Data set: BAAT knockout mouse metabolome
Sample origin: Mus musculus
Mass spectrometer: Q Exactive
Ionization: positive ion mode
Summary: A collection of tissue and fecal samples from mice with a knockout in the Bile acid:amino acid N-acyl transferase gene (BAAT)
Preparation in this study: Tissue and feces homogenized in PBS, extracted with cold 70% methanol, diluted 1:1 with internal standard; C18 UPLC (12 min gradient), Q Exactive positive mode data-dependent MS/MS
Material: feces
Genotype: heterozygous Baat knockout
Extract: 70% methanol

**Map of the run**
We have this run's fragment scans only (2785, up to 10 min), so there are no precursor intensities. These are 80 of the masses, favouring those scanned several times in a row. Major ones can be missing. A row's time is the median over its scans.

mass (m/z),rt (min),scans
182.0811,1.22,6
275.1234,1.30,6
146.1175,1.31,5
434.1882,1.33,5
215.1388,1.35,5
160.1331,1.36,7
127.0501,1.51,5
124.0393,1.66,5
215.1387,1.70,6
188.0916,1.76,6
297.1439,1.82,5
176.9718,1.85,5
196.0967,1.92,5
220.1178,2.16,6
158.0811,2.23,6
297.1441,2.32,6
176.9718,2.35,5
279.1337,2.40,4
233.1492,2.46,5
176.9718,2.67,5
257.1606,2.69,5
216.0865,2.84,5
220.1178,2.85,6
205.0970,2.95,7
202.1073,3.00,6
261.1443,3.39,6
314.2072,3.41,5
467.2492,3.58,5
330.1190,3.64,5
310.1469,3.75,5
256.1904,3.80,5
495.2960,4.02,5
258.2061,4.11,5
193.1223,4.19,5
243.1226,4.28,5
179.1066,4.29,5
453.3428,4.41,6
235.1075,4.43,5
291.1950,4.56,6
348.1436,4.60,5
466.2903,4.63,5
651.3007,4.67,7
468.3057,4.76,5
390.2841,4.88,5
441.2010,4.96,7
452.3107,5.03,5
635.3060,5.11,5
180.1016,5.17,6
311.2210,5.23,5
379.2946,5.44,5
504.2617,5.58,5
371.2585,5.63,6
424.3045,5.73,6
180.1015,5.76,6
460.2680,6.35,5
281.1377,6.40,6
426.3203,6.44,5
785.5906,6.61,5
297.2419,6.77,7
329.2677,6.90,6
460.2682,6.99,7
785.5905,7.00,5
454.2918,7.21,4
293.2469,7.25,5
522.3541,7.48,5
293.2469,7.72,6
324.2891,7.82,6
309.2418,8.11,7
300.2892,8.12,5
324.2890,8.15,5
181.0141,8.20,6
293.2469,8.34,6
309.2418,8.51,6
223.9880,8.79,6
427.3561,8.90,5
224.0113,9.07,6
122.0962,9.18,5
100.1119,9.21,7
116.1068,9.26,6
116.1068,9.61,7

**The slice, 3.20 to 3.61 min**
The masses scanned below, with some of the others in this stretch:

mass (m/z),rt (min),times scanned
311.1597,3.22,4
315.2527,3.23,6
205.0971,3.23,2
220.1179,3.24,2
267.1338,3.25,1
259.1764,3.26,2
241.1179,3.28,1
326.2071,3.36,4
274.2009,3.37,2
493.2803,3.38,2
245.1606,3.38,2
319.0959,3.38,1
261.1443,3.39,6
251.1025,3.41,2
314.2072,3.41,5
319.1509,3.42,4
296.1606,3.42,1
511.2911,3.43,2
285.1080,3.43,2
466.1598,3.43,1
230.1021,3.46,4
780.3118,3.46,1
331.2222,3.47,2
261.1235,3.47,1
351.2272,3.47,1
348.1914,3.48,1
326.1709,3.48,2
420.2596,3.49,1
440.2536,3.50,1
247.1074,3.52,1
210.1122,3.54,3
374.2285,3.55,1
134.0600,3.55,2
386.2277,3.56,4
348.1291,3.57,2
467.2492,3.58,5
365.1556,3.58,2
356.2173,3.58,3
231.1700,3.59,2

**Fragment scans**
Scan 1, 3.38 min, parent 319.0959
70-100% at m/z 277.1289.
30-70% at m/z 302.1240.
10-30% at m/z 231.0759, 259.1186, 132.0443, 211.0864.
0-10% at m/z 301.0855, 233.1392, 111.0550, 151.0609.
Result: Small ions: 111.0550 C5H7N2O+. No formula scored well. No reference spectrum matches.

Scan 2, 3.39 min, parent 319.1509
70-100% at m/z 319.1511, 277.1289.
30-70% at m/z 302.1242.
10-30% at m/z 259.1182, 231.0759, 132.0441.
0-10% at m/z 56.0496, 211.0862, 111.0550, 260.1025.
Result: Tentative composition C14H19N6O3+. This scan alone may not settle the call.
Annotated peaks: 319.1511 = C14H19N6O3+ precursor | 302.1242 = C14H16N5O3+ (NH3 lost) | 277.1289 = C13H17N4O3+ (CH2N2 lost) | 260.1025 = C13H14N3O3+ (CH5N3 lost) | 259.1182 = C13H15N4O2+ (CH4N2O lost) | 231.0759 = C12H11N2O3+ (C2H8N4 lost) | 132.0441 = C8H6NO+ (C6H13N5O2 lost) | 111.0550 = C5H7N2O+ | 56.0496 = C3H6N+

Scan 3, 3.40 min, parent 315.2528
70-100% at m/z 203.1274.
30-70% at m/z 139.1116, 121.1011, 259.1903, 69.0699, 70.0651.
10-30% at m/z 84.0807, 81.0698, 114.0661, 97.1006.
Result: Neutral losses: C4H8 to 259.1903. Small ions: 139.1116 C9H15O+, 114.0661 C4H8N3O+, 97.1006 C7H13+, 84.0807 C5H10N+, 81.0698 C6H9+, 70.0651 C4H8N+, 69.0699 C5H9+. Possible markers: 84.0807 (lysine or pipecolate immonium), 70.0651 (proline immonium). No formula scored well. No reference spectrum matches.

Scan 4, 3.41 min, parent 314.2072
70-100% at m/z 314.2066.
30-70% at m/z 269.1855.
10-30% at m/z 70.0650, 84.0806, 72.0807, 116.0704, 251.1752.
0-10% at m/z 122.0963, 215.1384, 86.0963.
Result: Likely formula C15H27N3O4 ([M+H]+, ion C15H28N3O4+). This scan alone may not settle the call.
Annotated peaks: 314.2066 = C15H28N3O4+ precursor | 269.1855 = C14H25N2O3+ (CH3NO lost) | 251.1752 = C14H23N2O2+ (CH5NO2 lost) | 215.1384 = C10H19N2O3+ (C5H9NO lost) | 122.0963 = C8H12N+ (C7H16N2O4 lost) | 116.0704 = C5H10NO2+ (C10H18N2O2 lost) | 86.0963 = C5H12N+ | 84.0806 = C5H10N+ | 72.0807 = C4H10N+ | 70.0650 = C4H8N+
Candidates for C15H27N3O4 [M+H]+, with the chance of each: Val-Pro-Val, CC(C)C(N)C(=O)N1CCCC1C(=O)NC(C(=O)O)C(C)C: 0.20 | Pro-Val-Val, CC(C)C(NC(=O)C(NC(=O)C1CCCN1)C(C)C)C(=O)O: 0.08 | Val-Val-Pro, CC(C)C(N)C(=O)NC(C(=O)N1CCCC1C(=O)O)C(C)C: 0.06 | something else: 0.66

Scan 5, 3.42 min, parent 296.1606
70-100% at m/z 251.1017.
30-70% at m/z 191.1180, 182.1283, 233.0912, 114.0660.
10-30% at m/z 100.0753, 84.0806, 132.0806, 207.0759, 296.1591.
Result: Tentative composition C14H22N3O4+. This scan alone may not settle the call.
Annotated peaks: 296.1591 = C14H22N3O4+ precursor | 251.1017 = C12H15N2O4+ (C2H7N lost) | 233.0912 = C12H13N2O3+ | 207.0759 = C10H11N2O3+ (C4H11NO lost) | 191.1180 = C11H15N2O+ (C3H7NO3 lost) | 182.1283 = C9H16N3O+ (C5H6O3 lost) | 132.0806 = C9H10N+ (C5H12N2O4 lost) | 114.0660 = C4H8N3O+ (C10H14O3 lost) | 100.0753 = C5H10NO+ (C9H12N2O3 lost) | 84.0806 = C5H10N+

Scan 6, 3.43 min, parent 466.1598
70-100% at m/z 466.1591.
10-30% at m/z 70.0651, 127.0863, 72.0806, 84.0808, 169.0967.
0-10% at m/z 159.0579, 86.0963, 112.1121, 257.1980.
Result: Small ions: 169.0967 C8H13N2O2+, 127.0863 C6H11N2O+, 112.1121 C7H14N+, 86.0963 C5H12N+, 84.0808 C5H10N+, 72.0806 C4H10N+, 70.0651 C4H8N+. Possible markers: 86.0963 (leucine or isoleucine immonium), 84.0808 (lysine or pipecolate immonium), 70.0651 (proline immonium). No formula scored well. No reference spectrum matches.

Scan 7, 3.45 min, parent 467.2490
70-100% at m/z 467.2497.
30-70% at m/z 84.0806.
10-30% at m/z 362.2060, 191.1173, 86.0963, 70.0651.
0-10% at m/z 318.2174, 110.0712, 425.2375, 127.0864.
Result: Tentative composition C22H35N4O7+.
Annotated peaks: 467.2497 = C22H35N4O7+ precursor | 425.2375 = C20H33N4O6+ (C2H2O lost) | 362.2060 = C19H28N3O4+ (C3H7NO3 lost) | 318.2174 = C18H28N3O2+ (C4H7NO5 lost) | 191.1173 = C11H15N2O+ | 127.0864 = C6H11N2O+ | 110.0712 = C5H8N3+ | 86.0963 = C5H12N+ | 84.0806 = C5H10N+ | 70.0651 = C4H8N+
Candidates for C22H34N4O7 [M+H]+, with the chance of each: CC(=O)NC(CCCCN=c1ccn(CCCCC(NC(C)=O)C(=O)O)c(C)c1O)C(=O)O: 0.11 | something else: 0.89

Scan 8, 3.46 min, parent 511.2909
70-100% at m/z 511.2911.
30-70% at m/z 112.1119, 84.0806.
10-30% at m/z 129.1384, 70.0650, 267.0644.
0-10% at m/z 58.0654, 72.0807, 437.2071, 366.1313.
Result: Tentative composition C28H39N4O5+. This ion alone may not settle the call.
Annotated peaks: 511.2911 = C28H39N4O5+ precursor | 437.2071 = C25H29N2O5+ (C3H10N2 lost) | 267.0644 = C16H11O4+ | 129.1384 = C7H17N2+ | 112.1119 = C7H14N+ | 84.0806 = C5H10N+ | 72.0807 = C4H10N+ | 70.0650 = C4H8N+ | 58.0654 = C3H8N+

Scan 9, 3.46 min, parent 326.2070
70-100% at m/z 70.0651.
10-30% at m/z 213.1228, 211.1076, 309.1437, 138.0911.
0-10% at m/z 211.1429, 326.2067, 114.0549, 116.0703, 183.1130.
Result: Tentatively Ile-Pro-Pro, CCC(C)C(N)C(=O)N1CCCC1C(=O)N1CCCC1C(=O)O or a related isomer (C16H27N3O4, [M+H]+).
Annotated peaks: 326.2067 = C16H28N3O4+ precursor | 213.1228 = C10H17N2O3+ (C6H11NO lost) | 211.1429 = C11H19N2O2+ (C5H9NO2 lost) | 211.1076 = C10H15N2O3+ (C6H13NO lost) | 183.1130 = C9H15N2O2+ (C7H13NO2 lost) | 138.0911 = C8H12NO+ (C8H16N2O3 lost) | 116.0703 = C5H10NO2+ | 114.0549 = C5H8NO2+ | 70.0651 = C4H8N+
Candidates for C16H27N3O4 [M+H]+, with the chance of each: Ile-Pro-Pro, CCC(C)C(N)C(=O)N1CCCC1C(=O)N1CCCC1C(=O)O: 0.34 | Leu-Pro-Pro, CC(C)CC(N)C(=O)N1CCCC1C(=O)N1CCCC1C(=O)O: 0.30 | something else: 0.36

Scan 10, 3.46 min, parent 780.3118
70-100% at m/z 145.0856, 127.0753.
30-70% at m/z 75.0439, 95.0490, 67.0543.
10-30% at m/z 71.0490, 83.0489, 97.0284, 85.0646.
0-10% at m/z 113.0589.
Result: Small ions: 145.0856 C7H13O3+, 127.0753 C7H11O2+, 97.0284 C5H5O2+, 95.0490 C6H7O+, 85.0646 C5H9O+, 83.0489 C5H7O+, 75.0439 C3H7O2+, 71.0490 C4H7O+, 67.0543 C5H7+. No formula scored well. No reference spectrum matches.

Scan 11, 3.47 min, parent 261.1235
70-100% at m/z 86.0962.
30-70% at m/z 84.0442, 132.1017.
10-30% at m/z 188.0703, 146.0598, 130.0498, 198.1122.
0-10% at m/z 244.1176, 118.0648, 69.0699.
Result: Tentatively 3-(1H-indol-3-yl)-2-(2-oxopropylamino)propanoic acid, CC(=O)CNC(Cc1c[nH]c2ccccc12)C(=O)O or a related isomer (C14H16N2O3, [M+H]+).
Annotated peaks: 188.0703 = C11H10NO2+ (C3H7NO lost) | 146.0598 = C9H8NO+ (C5H9NO2 lost) | 130.0498 = C5H8NO3+ (C9H9N lost) | 118.0648 = C8H8N+ (C6H9NO3 lost) | 86.0962 = C5H12N+ (C9H5NO3 lost) | 84.0442 = C4H6NO+ (C10H11NO2 lost) | 69.0699 = C5H9+ (C9H8N2O3 lost)
Candidates for C14H16N2O3 [M+H]+, with the chance of each: 3-(1H-indol-3-yl)-2-(2-oxopropylamino)propanoic acid, CC(=O)CNC(Cc1c[nH]c2ccccc12)C(=O)O: 0.33 | something else: 0.67

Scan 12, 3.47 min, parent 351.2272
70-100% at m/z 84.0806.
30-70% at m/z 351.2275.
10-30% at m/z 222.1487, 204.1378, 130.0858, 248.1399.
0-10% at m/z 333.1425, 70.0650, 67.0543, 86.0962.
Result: Formula candidates: C19H31N2O4+, score 0.60. The first would be C19H30N2O4 as [M+H]+. If C19H31N2O4+: assigned ions: 222.1487 C13H20NO2+, 204.1378 C13H18NO+, 130.0858 C6H12NO2+, 86.0962 C5H12N+, 84.0806 C5H10N+, 70.0650 C4H8N+, 67.0543 C5H7+. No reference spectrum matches.

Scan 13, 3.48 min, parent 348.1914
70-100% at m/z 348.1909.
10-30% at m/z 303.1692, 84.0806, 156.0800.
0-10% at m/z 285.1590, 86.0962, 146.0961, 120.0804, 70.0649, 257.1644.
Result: Tentative composition C18H26N3O4+. This ion alone may not settle the call.
Annotated peaks: 348.1909 = C18H26N3O4+ precursor | 303.1692 = C17H23N2O3+ (CH3NO lost) | 285.1590 = C17H21N2O2+ (CH5NO2 lost) | 257.1644 = C16H21N2O+ (C2H5NO3 lost) | 156.0800 = C11H10N+ (C7H16N2O4 lost) | 146.0961 = C10H12N+ | 120.0804 = C8H10N+ | 86.0962 = C5H12N+ | 84.0806 = C5H10N+ | 70.0649 = C4H8N+

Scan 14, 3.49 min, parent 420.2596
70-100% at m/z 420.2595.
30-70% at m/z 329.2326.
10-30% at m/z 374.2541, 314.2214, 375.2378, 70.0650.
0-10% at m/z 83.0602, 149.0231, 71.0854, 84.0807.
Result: Tentative composition C21H34N5O4+.
Annotated peaks: 420.2595 = C21H34N5O4+ precursor | 375.2378 = C20H31N4O3+ (CH3NO lost) | 374.2541 = C20H32N5O2+ (CH2O2 lost) | 329.2326 = C19H29N4O+ (C2H5NO3 lost) | 314.2214 = C19H28N3O+ (C2H6N2O3 lost) | 149.0231 = C8H5O3+ | 84.0807 = C5H10N+ | 83.0602 = C4H7N2+ | 71.0854 = C5H11+ | 70.0650 = C4H8N+

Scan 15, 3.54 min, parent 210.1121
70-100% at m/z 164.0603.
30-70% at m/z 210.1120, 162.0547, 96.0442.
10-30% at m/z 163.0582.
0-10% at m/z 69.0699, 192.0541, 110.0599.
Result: Tentative composition C11H16NO3+.

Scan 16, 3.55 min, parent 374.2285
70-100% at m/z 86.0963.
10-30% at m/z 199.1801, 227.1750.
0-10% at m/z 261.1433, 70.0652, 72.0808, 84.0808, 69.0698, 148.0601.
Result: Tentatively Ile-Ile-Glu, CCC(C)C(N)C(=O)NC(C(=O)NC(CCC(=O)O)C(=O)O)C(C)CC or a related isomer (C17H31N3O6, [M+H]+).
Annotated peaks: 261.1433 = C11H21N2O5+ (C6H11NO lost) | 227.1750 = C12H23N2O2+ (C5H9NO4 lost) | 199.1801 = C11H23N2O+ (C6H9NO5 lost) | 148.0601 = C5H10NO4+ | 86.0963 = C5H12N+ | 84.0808 = C5H10N+ | 72.0808 = C4H10N+ | 70.0652 = C4H8N+ | 69.0698 = C5H9+
Candidates for C17H31N3O6 [M+H]+, with the chance of each: Ile-Ile-Glu, CCC(C)C(N)C(=O)NC(C(=O)NC(CCC(=O)O)C(=O)O)C(C)CC: 0.17 | Leu-Leu-Glu, CC(C)CC(N)C(=O)NC(CC(C)C)C(=O)NC(CCC(=O)O)C(=O)O: 0.10 | Ile-Leu-Glu, CCC(C)C(N)C(=O)NC(CC(C)C)C(=O)NC(CCC(=O)O)C(=O)O: 0.07 | Leu-Ile-Glu, CCC(C)C(NC(=O)C(N)CC(C)C)C(=O)NC(CCC(=O)O)C(=O)O: 0.05 | something else: 0.61

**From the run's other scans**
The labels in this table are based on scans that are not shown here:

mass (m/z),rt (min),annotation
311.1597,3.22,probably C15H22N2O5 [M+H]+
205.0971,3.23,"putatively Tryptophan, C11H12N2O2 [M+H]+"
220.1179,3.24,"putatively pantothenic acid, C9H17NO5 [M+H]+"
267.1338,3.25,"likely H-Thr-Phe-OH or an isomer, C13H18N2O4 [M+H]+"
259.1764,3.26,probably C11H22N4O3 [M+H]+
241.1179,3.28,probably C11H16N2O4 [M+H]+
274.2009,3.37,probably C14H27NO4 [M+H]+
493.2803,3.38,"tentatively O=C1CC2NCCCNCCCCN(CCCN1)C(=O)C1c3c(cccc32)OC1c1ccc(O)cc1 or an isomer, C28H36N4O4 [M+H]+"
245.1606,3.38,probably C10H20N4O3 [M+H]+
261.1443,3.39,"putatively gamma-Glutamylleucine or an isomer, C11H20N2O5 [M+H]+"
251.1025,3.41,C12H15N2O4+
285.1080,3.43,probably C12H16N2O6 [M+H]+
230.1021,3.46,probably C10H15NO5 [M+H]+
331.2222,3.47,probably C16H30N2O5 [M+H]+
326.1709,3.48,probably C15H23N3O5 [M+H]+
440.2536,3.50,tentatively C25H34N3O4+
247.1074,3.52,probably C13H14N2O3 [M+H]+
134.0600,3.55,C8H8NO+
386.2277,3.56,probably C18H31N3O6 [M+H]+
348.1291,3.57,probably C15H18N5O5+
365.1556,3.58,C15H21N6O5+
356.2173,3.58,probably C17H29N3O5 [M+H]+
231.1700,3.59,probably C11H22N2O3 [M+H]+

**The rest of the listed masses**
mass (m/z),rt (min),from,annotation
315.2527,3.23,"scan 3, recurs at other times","unknown (perhaps background, or a peak's tail)"
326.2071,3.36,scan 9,"tentatively Ile-Pro-Pro or an isomer, C16H27N3O4 [M+H]+"
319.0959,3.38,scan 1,unknown
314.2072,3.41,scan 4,probably C15H27N3O4 [M+H]+
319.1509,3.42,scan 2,tentatively C14H19N6O3+
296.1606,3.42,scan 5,tentatively C14H22N3O4+
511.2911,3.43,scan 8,tentatively C28H39N4O5+
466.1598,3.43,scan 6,unknown
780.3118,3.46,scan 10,unknown
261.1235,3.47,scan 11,"tentatively 3-(1H-indol-3-yl)-2-(2-oxopropylamino)propanoic acid or an isomer, C14H16N2O3 [M+H]+"
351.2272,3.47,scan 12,unknown
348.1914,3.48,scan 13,tentatively C18H26N3O4+
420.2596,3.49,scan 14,tentatively C21H34N5O4+
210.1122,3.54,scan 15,tentatively C11H16NO3+
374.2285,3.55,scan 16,"tentatively Ile-Ile-Glu or an isomer, C17H31N3O6 [M+H]+"
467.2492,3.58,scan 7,tentatively C22H35N4O7+